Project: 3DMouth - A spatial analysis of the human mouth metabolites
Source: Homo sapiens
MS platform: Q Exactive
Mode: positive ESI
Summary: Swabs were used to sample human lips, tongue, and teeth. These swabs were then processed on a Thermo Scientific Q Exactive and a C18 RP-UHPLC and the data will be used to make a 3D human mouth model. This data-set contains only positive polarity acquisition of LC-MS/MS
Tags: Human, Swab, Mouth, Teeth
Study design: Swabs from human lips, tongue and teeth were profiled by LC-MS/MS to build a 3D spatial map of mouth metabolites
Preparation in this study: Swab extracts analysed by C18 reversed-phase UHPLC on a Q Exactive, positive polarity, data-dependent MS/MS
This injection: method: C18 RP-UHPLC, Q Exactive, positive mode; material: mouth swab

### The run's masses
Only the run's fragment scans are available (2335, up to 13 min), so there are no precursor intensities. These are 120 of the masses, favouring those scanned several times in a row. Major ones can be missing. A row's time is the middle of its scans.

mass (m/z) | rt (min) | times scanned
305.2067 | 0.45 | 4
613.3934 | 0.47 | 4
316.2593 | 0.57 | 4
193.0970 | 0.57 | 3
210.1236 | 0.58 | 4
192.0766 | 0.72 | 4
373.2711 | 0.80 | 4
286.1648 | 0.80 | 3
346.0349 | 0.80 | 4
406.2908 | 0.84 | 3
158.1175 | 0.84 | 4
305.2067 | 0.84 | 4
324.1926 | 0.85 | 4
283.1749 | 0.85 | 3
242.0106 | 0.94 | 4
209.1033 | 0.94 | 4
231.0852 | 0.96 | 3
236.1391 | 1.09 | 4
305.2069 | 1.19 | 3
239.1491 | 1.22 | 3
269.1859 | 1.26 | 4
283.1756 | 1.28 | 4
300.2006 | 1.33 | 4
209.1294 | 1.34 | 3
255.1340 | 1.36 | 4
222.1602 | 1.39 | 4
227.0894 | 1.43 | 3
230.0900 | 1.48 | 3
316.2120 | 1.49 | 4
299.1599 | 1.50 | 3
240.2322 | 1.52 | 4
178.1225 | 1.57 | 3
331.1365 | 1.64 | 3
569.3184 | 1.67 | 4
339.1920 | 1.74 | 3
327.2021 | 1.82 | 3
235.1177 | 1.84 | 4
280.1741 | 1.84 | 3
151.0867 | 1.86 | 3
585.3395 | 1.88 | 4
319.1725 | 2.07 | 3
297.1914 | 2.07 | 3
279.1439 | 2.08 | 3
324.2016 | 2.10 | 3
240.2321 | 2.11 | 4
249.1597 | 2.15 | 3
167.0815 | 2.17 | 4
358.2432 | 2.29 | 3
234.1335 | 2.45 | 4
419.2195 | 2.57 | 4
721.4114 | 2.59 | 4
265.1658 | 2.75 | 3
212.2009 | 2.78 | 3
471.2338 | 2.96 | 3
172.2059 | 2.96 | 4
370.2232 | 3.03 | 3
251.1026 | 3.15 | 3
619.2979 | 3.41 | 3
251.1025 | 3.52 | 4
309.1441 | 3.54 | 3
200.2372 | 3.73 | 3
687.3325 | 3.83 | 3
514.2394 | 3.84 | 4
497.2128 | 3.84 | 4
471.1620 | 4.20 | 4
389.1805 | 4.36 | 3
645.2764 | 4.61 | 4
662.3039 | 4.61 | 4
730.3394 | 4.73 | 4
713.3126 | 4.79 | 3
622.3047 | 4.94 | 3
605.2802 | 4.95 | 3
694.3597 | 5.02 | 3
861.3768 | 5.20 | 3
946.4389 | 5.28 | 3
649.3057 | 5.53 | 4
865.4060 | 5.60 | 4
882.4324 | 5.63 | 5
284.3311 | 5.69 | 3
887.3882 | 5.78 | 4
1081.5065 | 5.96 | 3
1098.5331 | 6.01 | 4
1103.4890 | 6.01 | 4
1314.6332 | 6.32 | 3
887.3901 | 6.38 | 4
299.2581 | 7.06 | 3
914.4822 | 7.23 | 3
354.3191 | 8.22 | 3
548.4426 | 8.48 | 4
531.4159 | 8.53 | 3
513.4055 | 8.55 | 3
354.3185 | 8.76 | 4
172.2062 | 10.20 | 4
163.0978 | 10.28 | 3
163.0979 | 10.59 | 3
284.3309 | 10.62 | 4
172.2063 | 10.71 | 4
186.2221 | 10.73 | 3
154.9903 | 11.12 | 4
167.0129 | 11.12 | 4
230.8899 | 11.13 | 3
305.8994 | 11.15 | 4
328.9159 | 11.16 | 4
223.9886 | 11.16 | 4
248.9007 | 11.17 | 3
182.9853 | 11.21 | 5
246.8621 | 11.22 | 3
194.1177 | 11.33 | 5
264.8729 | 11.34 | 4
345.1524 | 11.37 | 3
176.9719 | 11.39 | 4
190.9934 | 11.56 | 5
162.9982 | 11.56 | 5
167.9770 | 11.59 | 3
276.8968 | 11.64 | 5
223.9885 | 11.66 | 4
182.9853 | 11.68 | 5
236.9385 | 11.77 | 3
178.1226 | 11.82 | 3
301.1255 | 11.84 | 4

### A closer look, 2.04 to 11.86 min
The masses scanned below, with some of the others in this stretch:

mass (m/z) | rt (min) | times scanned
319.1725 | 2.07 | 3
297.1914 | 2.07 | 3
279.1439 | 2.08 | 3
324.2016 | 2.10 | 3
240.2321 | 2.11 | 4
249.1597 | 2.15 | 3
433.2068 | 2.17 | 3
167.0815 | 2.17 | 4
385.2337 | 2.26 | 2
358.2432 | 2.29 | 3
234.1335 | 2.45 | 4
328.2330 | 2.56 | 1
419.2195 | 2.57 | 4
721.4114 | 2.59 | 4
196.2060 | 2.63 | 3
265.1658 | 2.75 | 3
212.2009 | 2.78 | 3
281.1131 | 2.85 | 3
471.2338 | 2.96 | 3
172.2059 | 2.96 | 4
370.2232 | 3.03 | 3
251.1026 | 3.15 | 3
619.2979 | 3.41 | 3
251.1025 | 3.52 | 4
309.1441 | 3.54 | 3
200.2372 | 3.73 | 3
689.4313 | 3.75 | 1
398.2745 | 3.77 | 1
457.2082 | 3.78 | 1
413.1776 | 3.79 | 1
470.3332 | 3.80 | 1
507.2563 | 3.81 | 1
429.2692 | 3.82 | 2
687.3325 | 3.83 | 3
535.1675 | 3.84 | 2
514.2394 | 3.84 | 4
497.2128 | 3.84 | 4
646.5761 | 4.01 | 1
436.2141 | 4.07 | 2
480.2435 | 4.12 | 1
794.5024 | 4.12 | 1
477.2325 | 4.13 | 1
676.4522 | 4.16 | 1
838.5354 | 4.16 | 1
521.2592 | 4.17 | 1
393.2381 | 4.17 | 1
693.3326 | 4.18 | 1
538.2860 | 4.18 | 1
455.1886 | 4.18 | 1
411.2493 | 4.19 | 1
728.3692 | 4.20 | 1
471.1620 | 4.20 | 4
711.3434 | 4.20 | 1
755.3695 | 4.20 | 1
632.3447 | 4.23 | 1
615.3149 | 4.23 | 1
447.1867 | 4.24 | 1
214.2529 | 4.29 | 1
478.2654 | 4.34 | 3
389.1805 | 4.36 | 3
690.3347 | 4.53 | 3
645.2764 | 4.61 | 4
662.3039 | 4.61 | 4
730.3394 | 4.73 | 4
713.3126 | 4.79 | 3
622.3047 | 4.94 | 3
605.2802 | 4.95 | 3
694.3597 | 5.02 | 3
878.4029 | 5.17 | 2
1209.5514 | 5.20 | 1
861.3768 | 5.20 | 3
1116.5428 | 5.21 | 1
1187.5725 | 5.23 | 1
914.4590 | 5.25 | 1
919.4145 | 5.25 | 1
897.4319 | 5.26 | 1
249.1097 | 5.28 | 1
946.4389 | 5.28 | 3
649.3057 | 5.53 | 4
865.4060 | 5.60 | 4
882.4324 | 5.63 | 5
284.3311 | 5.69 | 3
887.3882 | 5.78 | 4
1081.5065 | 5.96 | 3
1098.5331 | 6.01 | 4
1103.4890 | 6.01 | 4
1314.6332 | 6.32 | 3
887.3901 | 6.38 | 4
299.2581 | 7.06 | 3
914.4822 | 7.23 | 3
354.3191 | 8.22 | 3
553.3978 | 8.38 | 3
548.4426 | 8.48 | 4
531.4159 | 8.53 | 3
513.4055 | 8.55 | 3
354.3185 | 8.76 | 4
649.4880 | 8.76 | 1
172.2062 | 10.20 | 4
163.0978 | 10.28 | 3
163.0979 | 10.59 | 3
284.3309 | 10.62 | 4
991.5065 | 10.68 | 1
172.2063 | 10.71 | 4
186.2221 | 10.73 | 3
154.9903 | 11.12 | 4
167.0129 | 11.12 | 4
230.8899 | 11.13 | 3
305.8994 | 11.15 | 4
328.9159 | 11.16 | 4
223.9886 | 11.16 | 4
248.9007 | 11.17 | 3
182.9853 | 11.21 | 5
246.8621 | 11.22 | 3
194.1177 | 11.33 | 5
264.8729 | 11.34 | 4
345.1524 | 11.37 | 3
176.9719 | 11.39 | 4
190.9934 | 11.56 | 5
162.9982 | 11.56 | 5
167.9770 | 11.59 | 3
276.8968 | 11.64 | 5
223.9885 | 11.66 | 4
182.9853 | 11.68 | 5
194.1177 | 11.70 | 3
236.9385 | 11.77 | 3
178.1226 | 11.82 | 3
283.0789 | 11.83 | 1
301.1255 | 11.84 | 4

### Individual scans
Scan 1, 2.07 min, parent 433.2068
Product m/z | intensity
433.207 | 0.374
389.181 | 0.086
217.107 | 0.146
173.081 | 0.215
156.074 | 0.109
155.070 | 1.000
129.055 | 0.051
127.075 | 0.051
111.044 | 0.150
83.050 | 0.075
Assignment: Tentatively 1,4,7,14,17,20-hexaoxacyclohexacosane-8,13,21,26-tetrone, O=C1CCCCC(=O)OCCOCCOC(=O)CCCCC(=O)OCCOCCO1 (C20H32O10, [M+H]+). Class: Carboxylic acids and derivatives.
Structure candidates for C20H32O10 [M+H]+, most likely first: 1,4,7,14,17,20-hexaoxacyclohexacosane-8,13,21,26-tetrone, O=C1CCCCC(=O)OCCOCCOC(=O)CCCCC(=O)OCCOCCO1: 0.67; none of these: 0.33
Peak formulas, by exact mass: m/z 83.050 C5H7O+; m/z 111.044 C6H7O2+; m/z 127.075 C7H11O2+; m/z 129.055 C6H9O3+; m/z 217.107 C10H17O5+; m/z 389.181 C18H29O9+ (C2H4O lost); m/z 433.207 C20H33O10+ precursor

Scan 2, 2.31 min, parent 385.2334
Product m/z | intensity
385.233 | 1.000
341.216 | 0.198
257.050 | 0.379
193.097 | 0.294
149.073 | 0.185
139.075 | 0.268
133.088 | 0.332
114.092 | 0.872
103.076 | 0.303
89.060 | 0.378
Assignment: C19H33N2O6+; most likely C19H32N2O6 as [M+H]+. No structure assigned.
Peak formulas, by exact mass: m/z 89.060 C4H9O2+; m/z 103.076 C5H11O2+; m/z 114.092 C6H12NO+; m/z 133.088 C6H13O3+; m/z 139.075 C8H11O2+; m/z 149.073 C8H9N2O+; m/z 193.097 C10H13N2O2+; m/z 385.233 C19H33N2O6+ precursor

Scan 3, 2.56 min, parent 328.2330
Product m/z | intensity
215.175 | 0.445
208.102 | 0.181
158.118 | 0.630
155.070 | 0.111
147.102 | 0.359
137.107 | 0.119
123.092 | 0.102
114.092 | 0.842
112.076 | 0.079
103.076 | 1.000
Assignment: The ion is C14H34NO7+. Class: Organooxygen compounds.
Peak formulas, by exact mass: m/z 103.076 C5H11O2+; m/z 147.102 C7H15O3+; m/z 158.118 C8H16NO2+

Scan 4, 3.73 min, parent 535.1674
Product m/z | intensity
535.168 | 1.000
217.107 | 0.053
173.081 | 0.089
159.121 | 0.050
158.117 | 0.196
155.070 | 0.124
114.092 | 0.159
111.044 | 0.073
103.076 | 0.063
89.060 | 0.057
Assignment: By mass alone: 89.060 C4H9O2+. Commonly read as 89.060 (polyethylene glycol unit), though other structures fit.

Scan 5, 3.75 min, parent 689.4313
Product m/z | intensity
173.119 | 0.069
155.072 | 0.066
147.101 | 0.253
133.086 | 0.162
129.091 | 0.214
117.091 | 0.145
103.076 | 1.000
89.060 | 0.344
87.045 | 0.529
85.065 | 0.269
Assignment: Ion formula probably C32H65O15+.
Peak formulas, by exact mass: m/z 85.065 C5H9O+; m/z 87.045 C4H7O2+; m/z 89.060 C4H9O2+; m/z 103.076 C5H11O2+; m/z 117.091 C6H13O2+; m/z 129.091 C7H13O2+; m/z 133.086 C6H13O3+; m/z 147.101 C7H15O3+; m/z 173.119 C9H17O3+

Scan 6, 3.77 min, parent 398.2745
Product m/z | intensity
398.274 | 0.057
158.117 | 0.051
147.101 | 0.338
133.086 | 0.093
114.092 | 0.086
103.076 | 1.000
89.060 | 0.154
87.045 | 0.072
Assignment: Tentatively C=CCOCCOCCOCCOCCOCCOCCOCCOC (C18H36O8, [M+NH4]+). Class: Organooxygen compounds.
Structure candidates for C18H36O8 [M+NH4]+, most likely first: C=CCOCCOCCOCCOCCOCCOCCOCCOC: 0.66; none of these: 0.34
Peak formulas, by exact mass: m/z 87.045 C4H7O2+; m/z 89.060 C4H9O2+; m/z 103.076 C5H11O2+; m/z 133.086 C6H13O3+; m/z 147.101 C7H15O3+; m/z 158.117 C8H16NO2+; m/z 398.274 C18H40NO8+ precursor

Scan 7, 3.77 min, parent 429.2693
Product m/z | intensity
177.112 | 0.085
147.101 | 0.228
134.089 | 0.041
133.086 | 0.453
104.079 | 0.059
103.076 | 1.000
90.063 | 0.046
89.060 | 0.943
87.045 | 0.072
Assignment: [M+H]+ of C19H40O10, probably nonaethylene glycol monomethyl ether, COCCOCCOCCOCCOCCOCCOCCOCCOCCO. Class: Organooxygen compounds.
Structure candidates for C19H40O10 [M+H]+, most likely first: nonaethylene glycol monomethyl ether, COCCOCCOCCOCCOCCOCCOCCOCCOCCO: 0.76; none of these: 0.24
Peak formulas, by exact mass: m/z 87.045 C4H7O2+; m/z 89.060 C4H9O2+; m/z 103.076 C5H11O2+ from *CCOCCOC; m/z 133.086 C6H13O3+; m/z 147.101 C7H15O3+ from *CCOCCOCCOC; m/z 177.112 C8H17O4+

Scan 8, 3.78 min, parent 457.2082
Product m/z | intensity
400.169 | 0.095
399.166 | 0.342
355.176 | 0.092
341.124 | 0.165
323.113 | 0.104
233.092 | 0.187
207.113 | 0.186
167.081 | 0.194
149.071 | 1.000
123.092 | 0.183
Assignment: Ion formula probably C20H34NaO10+. Another ion of the same compound would help confirm this. Some main peaks are unassigned, so the spectrum may be mixed.

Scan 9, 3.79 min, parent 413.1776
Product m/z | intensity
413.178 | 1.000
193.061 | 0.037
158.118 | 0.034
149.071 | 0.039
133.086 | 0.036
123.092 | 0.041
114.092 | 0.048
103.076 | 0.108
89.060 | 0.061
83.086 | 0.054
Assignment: Ion formula probably C18H30NaO9+. Another ion of the same compound would help confirm this.
Peak formulas, by exact mass: m/z 83.086 C6H11+; m/z 89.060 C4H9O2+; m/z 103.076 C5H11O2+; m/z 133.086 C6H13O3+; m/z 413.178 C18H30NaO9+ precursor

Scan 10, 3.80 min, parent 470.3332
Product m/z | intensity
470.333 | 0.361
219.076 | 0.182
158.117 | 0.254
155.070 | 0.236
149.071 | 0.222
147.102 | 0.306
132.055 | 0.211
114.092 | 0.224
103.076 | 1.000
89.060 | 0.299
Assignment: Ion formula probably C22H48NO9+. Another ion of the same compound would help confirm this.
Peak formulas, by exact mass: m/z 89.060 C4H9O2+; m/z 103.076 C5H11O2+; m/z 114.092 C6H12NO+; m/z 147.102 C7H15O3+; m/z 158.117 C8H16NO2+; m/z 470.333 C22H48NO9+ precursor

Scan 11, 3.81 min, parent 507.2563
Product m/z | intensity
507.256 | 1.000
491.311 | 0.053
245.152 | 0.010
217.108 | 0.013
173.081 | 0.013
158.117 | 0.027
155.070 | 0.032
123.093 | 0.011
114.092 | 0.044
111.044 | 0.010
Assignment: Ion formula probably C22H44KO10+. Another ion of the same compound would help confirm this.

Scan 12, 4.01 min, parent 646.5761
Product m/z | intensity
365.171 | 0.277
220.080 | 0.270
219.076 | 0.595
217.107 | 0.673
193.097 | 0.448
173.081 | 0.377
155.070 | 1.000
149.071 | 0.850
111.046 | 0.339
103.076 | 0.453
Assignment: By mass alone: 111.046 C6H7O2+.

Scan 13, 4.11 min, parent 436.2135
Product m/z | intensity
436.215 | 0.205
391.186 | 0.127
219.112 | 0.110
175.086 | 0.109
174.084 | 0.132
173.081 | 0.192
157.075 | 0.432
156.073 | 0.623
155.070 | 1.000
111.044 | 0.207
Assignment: Likely magnesium adduct ion: MgC16H34N3O9+.

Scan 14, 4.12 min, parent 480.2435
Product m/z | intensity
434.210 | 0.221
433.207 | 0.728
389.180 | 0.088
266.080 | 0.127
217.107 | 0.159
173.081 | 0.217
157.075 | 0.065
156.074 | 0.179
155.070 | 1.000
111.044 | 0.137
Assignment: Ion formula probably C21H38NO11+.
Peak formulas, by exact mass: m/z 111.044 C6H7O2+; m/z 217.107 C10H17O5+; m/z 389.180 C18H29O9+ (C3H9NO2 lost); m/z 433.207 C20H33O10+ (CH5NO lost)

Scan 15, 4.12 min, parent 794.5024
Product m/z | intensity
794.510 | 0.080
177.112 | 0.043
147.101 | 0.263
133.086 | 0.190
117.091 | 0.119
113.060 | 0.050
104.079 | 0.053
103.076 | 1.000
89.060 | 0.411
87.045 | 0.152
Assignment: Ion formula probably C36H76NO17+.
Structure candidates for C36H72O17 [M+NH4]+, most likely first: C=CCOCCOCCOCCOCCOCCOCCOCCOCCOCCOCCOCCOCCOCCOCCOCCOCCOC: 0.39; C=COCCCOCCOCCOCCOCCOCCOCCOCCOCCOCCOCCOCCOCCOCCOCCOCCOC: 0.06; none of these: 0.55
Peak formulas, by exact mass: m/z 87.045 C4H7O2+; m/z 89.060 C4H9O2+; m/z 103.076 C5H11O2+; m/z 113.060 C6H9O2+; m/z 117.091 C6H13O2+; m/z 133.086 C6H13O3+; m/z 147.101 C7H15O3+; m/z 177.112 C8H17O4+; m/z 794.510 C36H76NO17+ precursor

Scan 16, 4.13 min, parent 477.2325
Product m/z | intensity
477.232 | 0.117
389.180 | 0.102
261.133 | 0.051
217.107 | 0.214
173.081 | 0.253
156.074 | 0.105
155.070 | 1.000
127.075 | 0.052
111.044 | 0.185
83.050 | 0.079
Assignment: C22H37O11+; most likely C22H36O11 as [M+H]+. No structure assigned.
Structure candidates for C22H36O11 [M+H]+, most likely first: O=C1CCCCC(=O)OCCOCCOC(=O)CCCCC(=O)OCCOCCOCCO1 (in silico): 0.20; none of these: 0.80
Peak formulas, by exact mass: m/z 83.050 C5H7O+; m/z 111.044 C6H7O2+; m/z 127.075 C7H11O2+; m/z 217.107 C10H17O5+; m/z 261.133 C12H21O6+; m/z 389.180 C18H29O9+ (C4H8O2 lost); m/z 477.232 C22H37O11+ precursor

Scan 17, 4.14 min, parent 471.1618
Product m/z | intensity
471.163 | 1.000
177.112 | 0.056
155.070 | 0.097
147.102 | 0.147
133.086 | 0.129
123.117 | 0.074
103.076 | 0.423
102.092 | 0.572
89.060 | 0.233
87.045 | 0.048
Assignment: By mass alone: 89.060 C4H9O2+, 87.045 C4H7O2+. Commonly read as 89.060 (polyethylene glycol unit), though other structures fit. Candidate ion formulas, none certain: C20H27N2O11+, score 0.11.

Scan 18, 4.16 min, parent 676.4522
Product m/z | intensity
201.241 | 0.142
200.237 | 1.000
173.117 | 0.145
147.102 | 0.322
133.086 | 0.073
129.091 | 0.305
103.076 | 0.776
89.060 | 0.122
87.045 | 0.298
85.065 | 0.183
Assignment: Ion formula probably C31H66NO14+. This scan alone may not settle the call.
Peak formulas, by exact mass: m/z 85.065 C5H9O+; m/z 87.045 C4H7O2+; m/z 89.060 C4H9O2+; m/z 103.076 C5H11O2+; m/z 129.091 C7H13O2+; m/z 133.086 C6H13O3+; m/z 147.102 C7H15O3+; m/z 173.117 C9H17O3+; m/z 200.237 C13H30N+

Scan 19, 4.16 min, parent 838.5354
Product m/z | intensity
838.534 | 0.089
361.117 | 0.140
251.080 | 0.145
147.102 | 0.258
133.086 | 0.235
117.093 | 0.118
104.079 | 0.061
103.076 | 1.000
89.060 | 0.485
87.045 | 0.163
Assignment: C38H80NO18+; most likely C38H76O18 as [M+NH4]+. No structure assigned.
Structure candidates for C38H76O18 [M+NH4]+, most likely first: C=CCOCCOCCOCCOCCOCCOCCOCCOCCOCCOCCOCCOCCOCCOCCOCCOCCOCCOC: 0.32; C=COCCCOCCOCCOCCOCCOCCOCCOCCOCCOCCOCCOCCOCCOCCOCCOCCOCCOC: 0.05; none of these: 0.63
Peak formulas, by exact mass: m/z 87.045 C4H7O2+; m/z 89.060 C4H9O2+; m/z 103.076 C5H11O2+; m/z 117.093 C6H13O2+; m/z 133.086 C6H13O3+; m/z 147.102 C7H15O3+; m/z 838.534 C38H80NO18+ precursor

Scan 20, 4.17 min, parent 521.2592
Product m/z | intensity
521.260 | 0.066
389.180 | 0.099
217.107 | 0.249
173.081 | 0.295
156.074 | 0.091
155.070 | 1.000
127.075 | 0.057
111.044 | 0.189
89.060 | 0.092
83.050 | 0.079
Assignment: C24H41O12+; most likely C24H40O12 as [M+H]+. No structure assigned. Class: Carboxylic acids and derivatives.
Peak formulas, by exact mass: m/z 83.050 C5H7O+; m/z 89.060 C4H9O2+; m/z 111.044 C6H7O2+; m/z 127.075 C7H11O2+; m/z 217.107 C10H17O5+; m/z 389.180 C18H29O9+; m/z 521.260 C24H41O12+ precursor

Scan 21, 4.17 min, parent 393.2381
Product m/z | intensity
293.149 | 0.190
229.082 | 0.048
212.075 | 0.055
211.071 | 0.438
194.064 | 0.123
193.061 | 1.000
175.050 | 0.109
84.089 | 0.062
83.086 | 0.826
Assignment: Candidate ion formulas, none certain: C21H33N2O5+, score 0.64. The first would be C21H32N2O5 as [M+H]+. Assuming C21H33N2O5+: fragment formulas: 293.149 C15H21N2O4+, 229.082 C9H13N2O5+, 211.071 C9H11N2O4+, 193.061 C9H9N2O3+, 175.050 C9H7N2O2+, 83.086 C6H11+.

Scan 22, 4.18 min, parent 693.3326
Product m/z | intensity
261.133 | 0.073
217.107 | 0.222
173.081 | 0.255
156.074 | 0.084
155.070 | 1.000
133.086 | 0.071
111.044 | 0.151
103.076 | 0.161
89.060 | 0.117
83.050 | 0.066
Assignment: C32H53O16+; most likely C32H52O16 as [M+H]+. No structure assigned.
Peak formulas, by exact mass: m/z 83.050 C5H7O+; m/z 89.060 C4H9O2+; m/z 103.076 C5H11O2+; m/z 111.044 C6H7O2+; m/z 133.086 C6H13O3+; m/z 217.107 C10H17O5+; m/z 261.133 C12H21O6+

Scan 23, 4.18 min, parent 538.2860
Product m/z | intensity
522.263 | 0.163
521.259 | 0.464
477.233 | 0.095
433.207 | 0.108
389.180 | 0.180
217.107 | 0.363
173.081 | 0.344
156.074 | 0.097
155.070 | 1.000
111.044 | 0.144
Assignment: Appears at about the same time as scan 20, and together they fit one molecule, C24H40O12, as [M+H]+ there and [M+NH4]+ here. So this ion is probably C24H44NO12+.
Peak formulas, by exact mass: m/z 111.044 C6H7O2+; m/z 217.107 C10H17O5+; m/z 389.180 C18H29O9+; m/z 433.207 C20H33O10+; m/z 477.233 C22H37O11+ (C2H7NO lost); m/z 521.259 C24H41O12+ (NH3 lost)

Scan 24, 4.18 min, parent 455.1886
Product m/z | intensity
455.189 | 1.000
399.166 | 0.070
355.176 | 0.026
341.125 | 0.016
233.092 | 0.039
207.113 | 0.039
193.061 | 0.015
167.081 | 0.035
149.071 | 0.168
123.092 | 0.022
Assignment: The ion is C20H32NaO10+. Another ion of the same compound would help confirm this.

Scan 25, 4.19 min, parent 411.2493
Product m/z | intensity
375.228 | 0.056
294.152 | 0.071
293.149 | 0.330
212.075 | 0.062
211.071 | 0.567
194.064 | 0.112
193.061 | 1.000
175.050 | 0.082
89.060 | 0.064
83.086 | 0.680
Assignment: Candidate ion formulas, none certain: C21H35N2O6+, score 0.71. The first would be C21H34N2O6 as [M+H]+. Assuming C21H35N2O6+: fragment formulas: 375.228 C21H31N2O4+, 293.149 C15H21N2O4+, 211.071 C9H11N2O4+, 193.061 C9H9N2O3+, 175.050 C9H7N2O2+, 83.086 C6H11+.

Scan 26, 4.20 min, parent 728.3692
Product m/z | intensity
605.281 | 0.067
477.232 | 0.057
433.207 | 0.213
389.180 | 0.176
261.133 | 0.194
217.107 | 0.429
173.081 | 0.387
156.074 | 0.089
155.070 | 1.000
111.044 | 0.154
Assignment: Ion formula probably C32H58NO17+.
Structure candidates for C32H54O17 [M+NH4]+, most likely first: O=C(CCCCC(=O)OCCOCCOC(=O)CCCCC(=O)OCCOCCOC(=O)CCCCC(=O)OCCOCCO)OCCO (in silico): 0.19; none of these: 0.81
Peak formulas, by exact mass: m/z 111.044 C6H7O2+; m/z 217.107 C10H17O5+; m/z 261.133 C12H21O6+; m/z 389.180 C18H29O9+; m/z 433.207 C20H33O10+; m/z 477.232 C22H37O11+

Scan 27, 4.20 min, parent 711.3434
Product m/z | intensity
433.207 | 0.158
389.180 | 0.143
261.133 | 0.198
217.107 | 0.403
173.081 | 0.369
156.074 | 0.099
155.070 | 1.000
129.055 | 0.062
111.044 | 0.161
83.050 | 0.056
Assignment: Ion formula probably C32H55O17+.
Peak formulas, by exact mass: m/z 83.050 C5H7O+; m/z 111.044 C6H7O2+; m/z 129.055 C6H9O3+; m/z 217.107 C10H17O5+; m/z 261.133 C12H21O6+; m/z 389.180 C18H29O9+; m/z 433.207 C20H33O10+

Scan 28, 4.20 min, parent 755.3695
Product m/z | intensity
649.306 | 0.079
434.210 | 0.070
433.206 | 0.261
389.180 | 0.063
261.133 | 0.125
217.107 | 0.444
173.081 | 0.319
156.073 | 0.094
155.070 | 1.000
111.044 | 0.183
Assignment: C34H59O18+; most likely C34H58O18 as [M+H]+. No structure assigned.
Peak formulas, by exact mass: m/z 111.044 C6H7O2+; m/z 217.107 C10H17O5+; m/z 261.133 C12H21O6+; m/z 389.180 C18H29O9+; m/z 433.206 C20H33O10+; m/z 649.306 C30H49O15+

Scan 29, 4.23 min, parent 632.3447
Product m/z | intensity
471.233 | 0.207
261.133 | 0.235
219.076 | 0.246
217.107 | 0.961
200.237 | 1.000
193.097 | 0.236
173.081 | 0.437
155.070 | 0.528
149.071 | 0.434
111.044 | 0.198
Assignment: No confident match or formula.

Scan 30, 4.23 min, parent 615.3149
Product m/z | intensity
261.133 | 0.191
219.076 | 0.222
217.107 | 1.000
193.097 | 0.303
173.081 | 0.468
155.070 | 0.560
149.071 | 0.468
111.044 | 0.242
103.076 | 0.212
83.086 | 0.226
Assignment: Ion formula probably C29H47N2O12+.
Peak formulas, by exact mass: m/z 83.086 C6H11+; m/z 103.076 C5H11O2+; m/z 111.044 C6H7O2+; m/z 149.071 C8H9N2O+; m/z 193.097 C10H13N2O2+; m/z 217.107 C10H17O5+; m/z 219.076 C11H11N2O3+; m/z 261.133 C12H21O6+

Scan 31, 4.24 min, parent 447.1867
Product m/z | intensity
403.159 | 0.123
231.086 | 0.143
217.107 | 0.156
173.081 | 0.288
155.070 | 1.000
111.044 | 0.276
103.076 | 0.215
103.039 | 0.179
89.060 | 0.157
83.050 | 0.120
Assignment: C20H31O11+; most likely C20H30O11 as [M+H]+. No structure assigned.
Peak formulas, by exact mass: m/z 83.050 C5H7O+; m/z 89.060 C4H9O2+; m/z 103.039 C4H7O3+; m/z 103.076 C5H11O2+; m/z 111.044 C6H7O2+; m/z 217.107 C10H17O5+; m/z 231.086 C10H15O6+; m/z 403.159 C18H27O10+ (C2H4O lost)

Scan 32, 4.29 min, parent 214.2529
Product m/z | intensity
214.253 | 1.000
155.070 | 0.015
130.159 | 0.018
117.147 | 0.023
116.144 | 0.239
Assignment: The ion is C14H32N+. Class: Organonitrogen compounds.
Peak formulas, by exact mass: m/z 116.144 C7H18N+ (C7H14 lost); m/z 130.159 C8H20N+ (C6H12 lost); m/z 214.253 C14H32N+ precursor

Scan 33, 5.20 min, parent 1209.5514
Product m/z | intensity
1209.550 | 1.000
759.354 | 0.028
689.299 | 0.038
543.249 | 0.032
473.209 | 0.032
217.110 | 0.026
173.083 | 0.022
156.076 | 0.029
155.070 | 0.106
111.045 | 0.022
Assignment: C54H90NaO28+; most likely C54H90O28 as [M+Na]+. No structure assigned. Another ion of the same compound would help confirm this.
Peak formulas, by exact mass: m/z 111.045 C6H7O2+; m/z 1209.550 C54H90NaO28+ precursor

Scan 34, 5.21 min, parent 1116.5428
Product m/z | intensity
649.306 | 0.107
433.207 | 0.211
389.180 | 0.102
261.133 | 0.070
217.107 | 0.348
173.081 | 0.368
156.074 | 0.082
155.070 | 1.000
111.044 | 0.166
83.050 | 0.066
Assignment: Ion formula probably C50H86NO26+.
Peak formulas, by exact mass: m/z 83.050 C5H7O+; m/z 111.044 C6H7O2+; m/z 217.107 C10H17O5+; m/z 261.133 C12H21O6+; m/z 389.180 C18H29O9+; m/z 433.207 C20H33O10+; m/z 649.306 C30H49O15+

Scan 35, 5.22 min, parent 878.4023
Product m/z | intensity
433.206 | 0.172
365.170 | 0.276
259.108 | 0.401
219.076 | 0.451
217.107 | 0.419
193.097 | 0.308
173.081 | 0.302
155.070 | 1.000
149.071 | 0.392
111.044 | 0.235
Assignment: Ion formula probably C41H60N5O16+.
Peak formulas, by exact mass: m/z 111.044 C6H7O2+; m/z 149.071 C8H9N2O+; m/z 193.097 C10H13N2O2+; m/z 219.076 C11H11N2O3+; m/z 259.108 C14H15N2O3+

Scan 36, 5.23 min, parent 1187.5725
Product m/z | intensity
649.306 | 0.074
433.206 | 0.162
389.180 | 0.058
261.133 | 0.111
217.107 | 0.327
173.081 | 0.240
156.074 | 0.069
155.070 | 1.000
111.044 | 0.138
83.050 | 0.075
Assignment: Comes out with scan 33, and the two masses fit one molecule, C54H90O28, as [M+Na]+ there and [M+H]+ here. So this ion is probably C54H91O28+.
Peak formulas, by exact mass: m/z 83.050 C5H7O+; m/z 111.044 C6H7O2+; m/z 217.107 C10H17O5+; m/z 261.133 C12H21O6+; m/z 389.180 C18H29O9+

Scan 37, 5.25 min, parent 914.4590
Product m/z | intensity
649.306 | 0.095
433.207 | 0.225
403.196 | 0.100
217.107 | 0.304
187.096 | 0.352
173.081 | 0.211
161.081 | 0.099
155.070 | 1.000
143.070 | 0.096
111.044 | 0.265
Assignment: C41H72NO21+; most likely C41H68O21 as [M+NH4]+. No structure assigned.
Peak formulas, by exact mass: m/z 111.044 C6H7O2+; m/z 143.070 C7H11O3+; m/z 161.081 C7H13O4+; m/z 187.096 C9H15O4+; m/z 217.107 C10H17O5+; m/z 403.196 C19H31O9+; m/z 649.306 C30H49O15+

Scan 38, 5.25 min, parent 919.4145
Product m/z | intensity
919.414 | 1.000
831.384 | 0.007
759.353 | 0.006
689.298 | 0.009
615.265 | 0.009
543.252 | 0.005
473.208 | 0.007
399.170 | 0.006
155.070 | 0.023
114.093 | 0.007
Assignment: Elutes with scan 37, and together they fit one molecule, C41H68O21, as [M+NH4]+ there and [M+Na]+ here. So this ion is probably C41H68NaO21+.

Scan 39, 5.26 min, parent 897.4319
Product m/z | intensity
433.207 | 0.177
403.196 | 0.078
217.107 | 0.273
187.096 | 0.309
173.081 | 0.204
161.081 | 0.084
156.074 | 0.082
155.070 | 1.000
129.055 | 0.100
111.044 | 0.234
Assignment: Comes out with scan 37, and together they fit one molecule, C41H68O21, as [M+NH4]+ there and [M+H]+ here. The ion is then C41H69O21+.
Peak formulas, by exact mass: m/z 111.044 C6H7O2+; m/z 129.055 C6H9O3+; m/z 161.081 C7H13O4+; m/z 187.096 C9H15O4+; m/z 217.107 C10H17O5+; m/z 403.196 C19H31O9+

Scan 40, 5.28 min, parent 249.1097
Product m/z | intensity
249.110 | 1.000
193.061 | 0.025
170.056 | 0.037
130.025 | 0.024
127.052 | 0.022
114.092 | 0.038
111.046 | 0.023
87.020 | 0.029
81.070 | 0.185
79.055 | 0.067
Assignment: Ion formula probably C12H18NaO4+.
Structure candidates for C12H18O4 [M+Na]+, most likely first: 2,9-dioxabicyclo[8.2.2]tetradecane-3,8-dione, O=C1CCCCC(=O)OC2CCC(CC2)O1: 0.05; 6-hex-5-ynoxy-6-oxohexanoic acid, C#CCCCCOC(=O)CCCCC(=O)O: 0.05; none of these: 0.90
Peak formulas, by exact mass: m/z 79.055 C6H7+; m/z 81.070 C6H9+; m/z 111.046 C6H7O2+; m/z 249.110 C12H18NaO4+ precursor

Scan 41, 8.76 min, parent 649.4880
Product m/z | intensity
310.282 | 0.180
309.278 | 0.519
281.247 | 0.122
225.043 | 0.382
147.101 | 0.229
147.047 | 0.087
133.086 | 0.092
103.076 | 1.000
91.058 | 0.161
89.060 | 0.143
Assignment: The ion is C35H69O10+. Another ion of the same compound would help confirm this.
Peak formulas, by exact mass: m/z 103.076 C5H11O2+; m/z 147.101 C7H15O3+; m/z 281.247 C18H33O2+; m/z 309.278 C20H37O2+

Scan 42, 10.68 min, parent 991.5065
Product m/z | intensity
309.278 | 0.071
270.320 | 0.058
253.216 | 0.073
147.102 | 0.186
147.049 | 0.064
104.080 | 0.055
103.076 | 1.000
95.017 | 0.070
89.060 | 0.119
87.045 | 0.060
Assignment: By mass alone: 89.060 C4H9O2+, 87.045 C4H7O2+.

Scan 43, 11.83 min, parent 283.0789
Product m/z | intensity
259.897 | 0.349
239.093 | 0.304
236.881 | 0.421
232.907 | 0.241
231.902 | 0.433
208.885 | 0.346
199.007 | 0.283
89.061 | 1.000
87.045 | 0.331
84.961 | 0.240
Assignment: By mass alone: 89.061 C4H9O2+, 87.045 C4H7O2+. Commonly read as 89.061 (polyethylene glycol unit), though other structures fit.

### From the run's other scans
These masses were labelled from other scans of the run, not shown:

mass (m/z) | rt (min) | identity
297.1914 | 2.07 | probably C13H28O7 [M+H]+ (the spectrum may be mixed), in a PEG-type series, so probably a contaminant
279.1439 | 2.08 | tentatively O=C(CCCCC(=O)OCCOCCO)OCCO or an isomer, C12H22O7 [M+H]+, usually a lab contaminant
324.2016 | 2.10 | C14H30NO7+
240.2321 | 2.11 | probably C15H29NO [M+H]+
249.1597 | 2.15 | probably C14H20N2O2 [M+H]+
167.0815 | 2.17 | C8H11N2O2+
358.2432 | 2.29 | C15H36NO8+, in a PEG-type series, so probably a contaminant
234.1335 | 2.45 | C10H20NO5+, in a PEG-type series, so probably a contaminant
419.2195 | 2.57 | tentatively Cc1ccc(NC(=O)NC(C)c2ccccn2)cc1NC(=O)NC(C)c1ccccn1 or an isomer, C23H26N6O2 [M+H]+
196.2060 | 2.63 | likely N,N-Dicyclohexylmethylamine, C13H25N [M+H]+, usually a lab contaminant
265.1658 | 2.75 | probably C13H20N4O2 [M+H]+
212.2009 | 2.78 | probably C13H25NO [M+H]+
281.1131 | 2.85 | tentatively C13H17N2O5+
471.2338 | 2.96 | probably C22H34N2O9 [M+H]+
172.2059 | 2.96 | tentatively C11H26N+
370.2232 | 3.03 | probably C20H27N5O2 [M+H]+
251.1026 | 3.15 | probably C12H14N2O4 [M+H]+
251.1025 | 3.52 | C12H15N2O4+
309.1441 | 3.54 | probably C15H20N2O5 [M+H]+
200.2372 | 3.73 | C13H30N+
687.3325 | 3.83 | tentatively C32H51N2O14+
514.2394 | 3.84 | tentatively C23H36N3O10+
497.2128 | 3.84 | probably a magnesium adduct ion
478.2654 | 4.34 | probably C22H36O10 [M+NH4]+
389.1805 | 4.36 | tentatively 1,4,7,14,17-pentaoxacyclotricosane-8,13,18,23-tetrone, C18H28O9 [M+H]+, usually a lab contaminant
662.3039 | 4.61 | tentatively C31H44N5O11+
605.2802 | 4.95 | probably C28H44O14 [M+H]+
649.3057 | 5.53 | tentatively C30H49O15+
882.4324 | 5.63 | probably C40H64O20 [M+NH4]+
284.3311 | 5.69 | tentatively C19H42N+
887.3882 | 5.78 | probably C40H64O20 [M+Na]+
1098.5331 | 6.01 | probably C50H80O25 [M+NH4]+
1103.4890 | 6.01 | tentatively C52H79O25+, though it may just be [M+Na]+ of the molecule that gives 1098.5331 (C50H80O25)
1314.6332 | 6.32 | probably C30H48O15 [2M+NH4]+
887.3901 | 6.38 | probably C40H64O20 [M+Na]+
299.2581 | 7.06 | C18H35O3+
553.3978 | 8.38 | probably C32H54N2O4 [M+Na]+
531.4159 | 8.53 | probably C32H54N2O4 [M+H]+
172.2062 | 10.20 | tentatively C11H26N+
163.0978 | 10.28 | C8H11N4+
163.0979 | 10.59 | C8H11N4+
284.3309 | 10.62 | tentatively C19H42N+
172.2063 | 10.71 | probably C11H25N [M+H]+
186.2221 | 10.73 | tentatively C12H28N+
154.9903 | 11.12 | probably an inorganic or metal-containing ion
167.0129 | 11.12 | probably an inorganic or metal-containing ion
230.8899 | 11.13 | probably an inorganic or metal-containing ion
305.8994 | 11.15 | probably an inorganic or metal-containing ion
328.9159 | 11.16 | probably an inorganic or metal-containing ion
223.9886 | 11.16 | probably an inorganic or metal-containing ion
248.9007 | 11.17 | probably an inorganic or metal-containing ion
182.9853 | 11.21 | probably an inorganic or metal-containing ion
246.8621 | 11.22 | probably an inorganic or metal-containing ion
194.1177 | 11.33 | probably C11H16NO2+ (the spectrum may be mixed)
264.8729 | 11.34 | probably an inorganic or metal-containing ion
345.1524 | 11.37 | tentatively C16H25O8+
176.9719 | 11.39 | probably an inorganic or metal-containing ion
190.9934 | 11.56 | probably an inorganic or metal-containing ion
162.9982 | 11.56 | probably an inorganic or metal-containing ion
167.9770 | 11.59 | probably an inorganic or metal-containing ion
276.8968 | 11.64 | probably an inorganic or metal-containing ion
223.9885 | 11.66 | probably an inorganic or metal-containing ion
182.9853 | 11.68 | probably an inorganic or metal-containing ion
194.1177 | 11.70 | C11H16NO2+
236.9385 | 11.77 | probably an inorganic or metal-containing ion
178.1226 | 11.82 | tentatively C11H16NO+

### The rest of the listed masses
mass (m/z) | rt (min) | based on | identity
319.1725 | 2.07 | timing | probably [M+Na]+ of the molecule that gives 297.1914 (C13H28O7), in a PEG-type series, so probably a contaminant
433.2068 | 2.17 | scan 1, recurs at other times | tentatively 1,4,7,14,17,20-hexaoxacyclohexacosane-8,13,21,26-tetrone, C20H32O10 [M+H]+, usually a lab contaminant (perhaps background, or a peak's tail)
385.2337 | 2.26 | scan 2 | probably C19H32N2O6 [M+H]+
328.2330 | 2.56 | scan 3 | C14H34NO7+
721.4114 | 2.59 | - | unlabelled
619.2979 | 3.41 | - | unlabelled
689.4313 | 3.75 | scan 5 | tentatively C32H65O15+, in a PEG-type series, so probably a contaminant
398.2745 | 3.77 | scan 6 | tentatively C=CCOCCOCCOCCOCCOCCOCCOCCOC, C18H36O8 [M+NH4]+, usually a lab contaminant
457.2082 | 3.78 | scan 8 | tentatively C20H34NaO10+ (the spectrum may be mixed)
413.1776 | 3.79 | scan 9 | tentatively C18H30NaO9+
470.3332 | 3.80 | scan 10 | tentatively C22H48NO9+, in a PEG-type series, so probably a contaminant
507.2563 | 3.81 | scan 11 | tentatively C22H44KO10+, in a PEG-type series, so probably a contaminant
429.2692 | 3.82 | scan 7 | likely nonaethylene glycol monomethyl ether, C19H40O10 [M+H]+, usually a lab contaminant
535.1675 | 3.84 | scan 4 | unlabelled
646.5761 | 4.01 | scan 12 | unlabelled
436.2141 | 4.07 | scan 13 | probably a magnesium adduct ion
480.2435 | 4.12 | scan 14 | tentatively C21H38NO11+
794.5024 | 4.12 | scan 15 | tentatively C36H76NO17+
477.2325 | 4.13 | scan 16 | probably C22H36O11 [M+H]+
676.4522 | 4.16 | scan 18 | tentatively C31H66NO14+
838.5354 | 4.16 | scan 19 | probably C38H76O18 [M+NH4]+, in a PEG-type series, so probably a contaminant
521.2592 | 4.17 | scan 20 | probably C24H40O12 [M+H]+
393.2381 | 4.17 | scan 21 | unlabelled
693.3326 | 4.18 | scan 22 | probably C32H52O16 [M+H]+
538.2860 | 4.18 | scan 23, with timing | probably [M+NH4]+ of the molecule that gives 521.2592 (C24H40O12)
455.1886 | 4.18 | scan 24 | probably C20H32NaO10+
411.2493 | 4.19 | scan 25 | unlabelled
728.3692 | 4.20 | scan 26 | tentatively C32H58NO17+
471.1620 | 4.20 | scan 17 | unlabelled
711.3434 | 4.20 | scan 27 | tentatively C32H55O17+
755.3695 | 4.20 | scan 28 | probably C34H58O18 [M+H]+
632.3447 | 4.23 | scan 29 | unlabelled
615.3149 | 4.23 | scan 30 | tentatively C29H47N2O12+
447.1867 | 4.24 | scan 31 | probably C20H30O11 [M+H]+
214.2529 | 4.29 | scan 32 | C14H32N+
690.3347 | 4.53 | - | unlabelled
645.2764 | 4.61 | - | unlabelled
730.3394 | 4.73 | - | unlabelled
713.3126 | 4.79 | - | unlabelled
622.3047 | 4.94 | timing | probably [M+NH4]+ of the molecule that gives 605.2802 (C28H44O14)
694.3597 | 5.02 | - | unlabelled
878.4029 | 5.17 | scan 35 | tentatively C41H60N5O16+
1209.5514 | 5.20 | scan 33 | probably C54H90O28 [M+Na]+
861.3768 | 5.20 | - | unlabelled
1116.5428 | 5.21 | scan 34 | tentatively C50H86NO26+
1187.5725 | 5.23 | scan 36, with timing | probably [M+H]+ of the molecule that gives 1209.5514 (C54H90O28)
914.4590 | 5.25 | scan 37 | probably C41H68O21 [M+NH4]+
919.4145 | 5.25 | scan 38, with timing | probably [M+Na]+ of the molecule that gives 914.4590 (C41H68O21)
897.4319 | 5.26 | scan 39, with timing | probably [M+H]+ of the molecule that gives 914.4590 (C41H68O21)
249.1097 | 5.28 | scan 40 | tentatively C12H18NaO4+
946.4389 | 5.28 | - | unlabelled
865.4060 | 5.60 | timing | probably [M+H]+ of the molecule that gives 882.4324 (C40H64O20)
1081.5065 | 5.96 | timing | probably [M+H]+ of the molecule that gives 1098.5331 (C50H80O25)
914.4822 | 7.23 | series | likely a PEG-type polymer or detergent, one of a series 44.026 Da apart in neutral mass
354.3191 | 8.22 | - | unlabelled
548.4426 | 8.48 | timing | probably [M+NH4]+ of the molecule that gives 531.4159 (C32H54N2O4)
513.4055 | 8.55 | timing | probably [M+H-H2O]+ of the molecule that gives 531.4159 (C32H54N2O4)
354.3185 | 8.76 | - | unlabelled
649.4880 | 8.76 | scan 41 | probably C35H69O10+
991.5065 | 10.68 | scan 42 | unlabelled
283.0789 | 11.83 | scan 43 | unlabelled
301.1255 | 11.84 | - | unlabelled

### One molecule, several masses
- At 2.07 min, 2 masses probably come from one molecule, C13H28O7, in a PEG-type series, so probably a contaminant: 297.1914 [M+H]+ and 319.1725 [M+Na]+.
- At 4.17 min, 2 masses probably come from one molecule, C24H40O12: 521.2592 [M+H]+ and 538.2860 [M+NH4]+.
- At 4.95 min, 2 masses probably come from one molecule, C28H44O14: 605.2802 [M+H]+ and 622.3047 [M+NH4]+.
- At 5.20 min, 2 masses probably come from one molecule, C54H90O28: 1209.5514 [M+Na]+ and 1187.5725 [M+H]+.
- At 5.25 min, 3 masses probably come from one molecule, C41H68O21: 914.4590 [M+NH4]+, 897.4319 [M+H]+ and 919.4145 [M+Na]+.
- At 5.63 min, 2 masses probably come from one molecule, C40H64O20: 882.4324 [M+NH4]+ and 865.4060 [M+H]+.
- At 6.01 min, 2 masses probably come from one molecule, C50H80O25: 1098.5331 [M+NH4]+ and 1081.5065 [M+H]+.
- At 8.53 min, 3 masses probably come from one molecule, C32H54N2O4: 531.4159 [M+H]+, 548.4426 [M+NH4]+ and 513.4055 [M+H-H2O]+.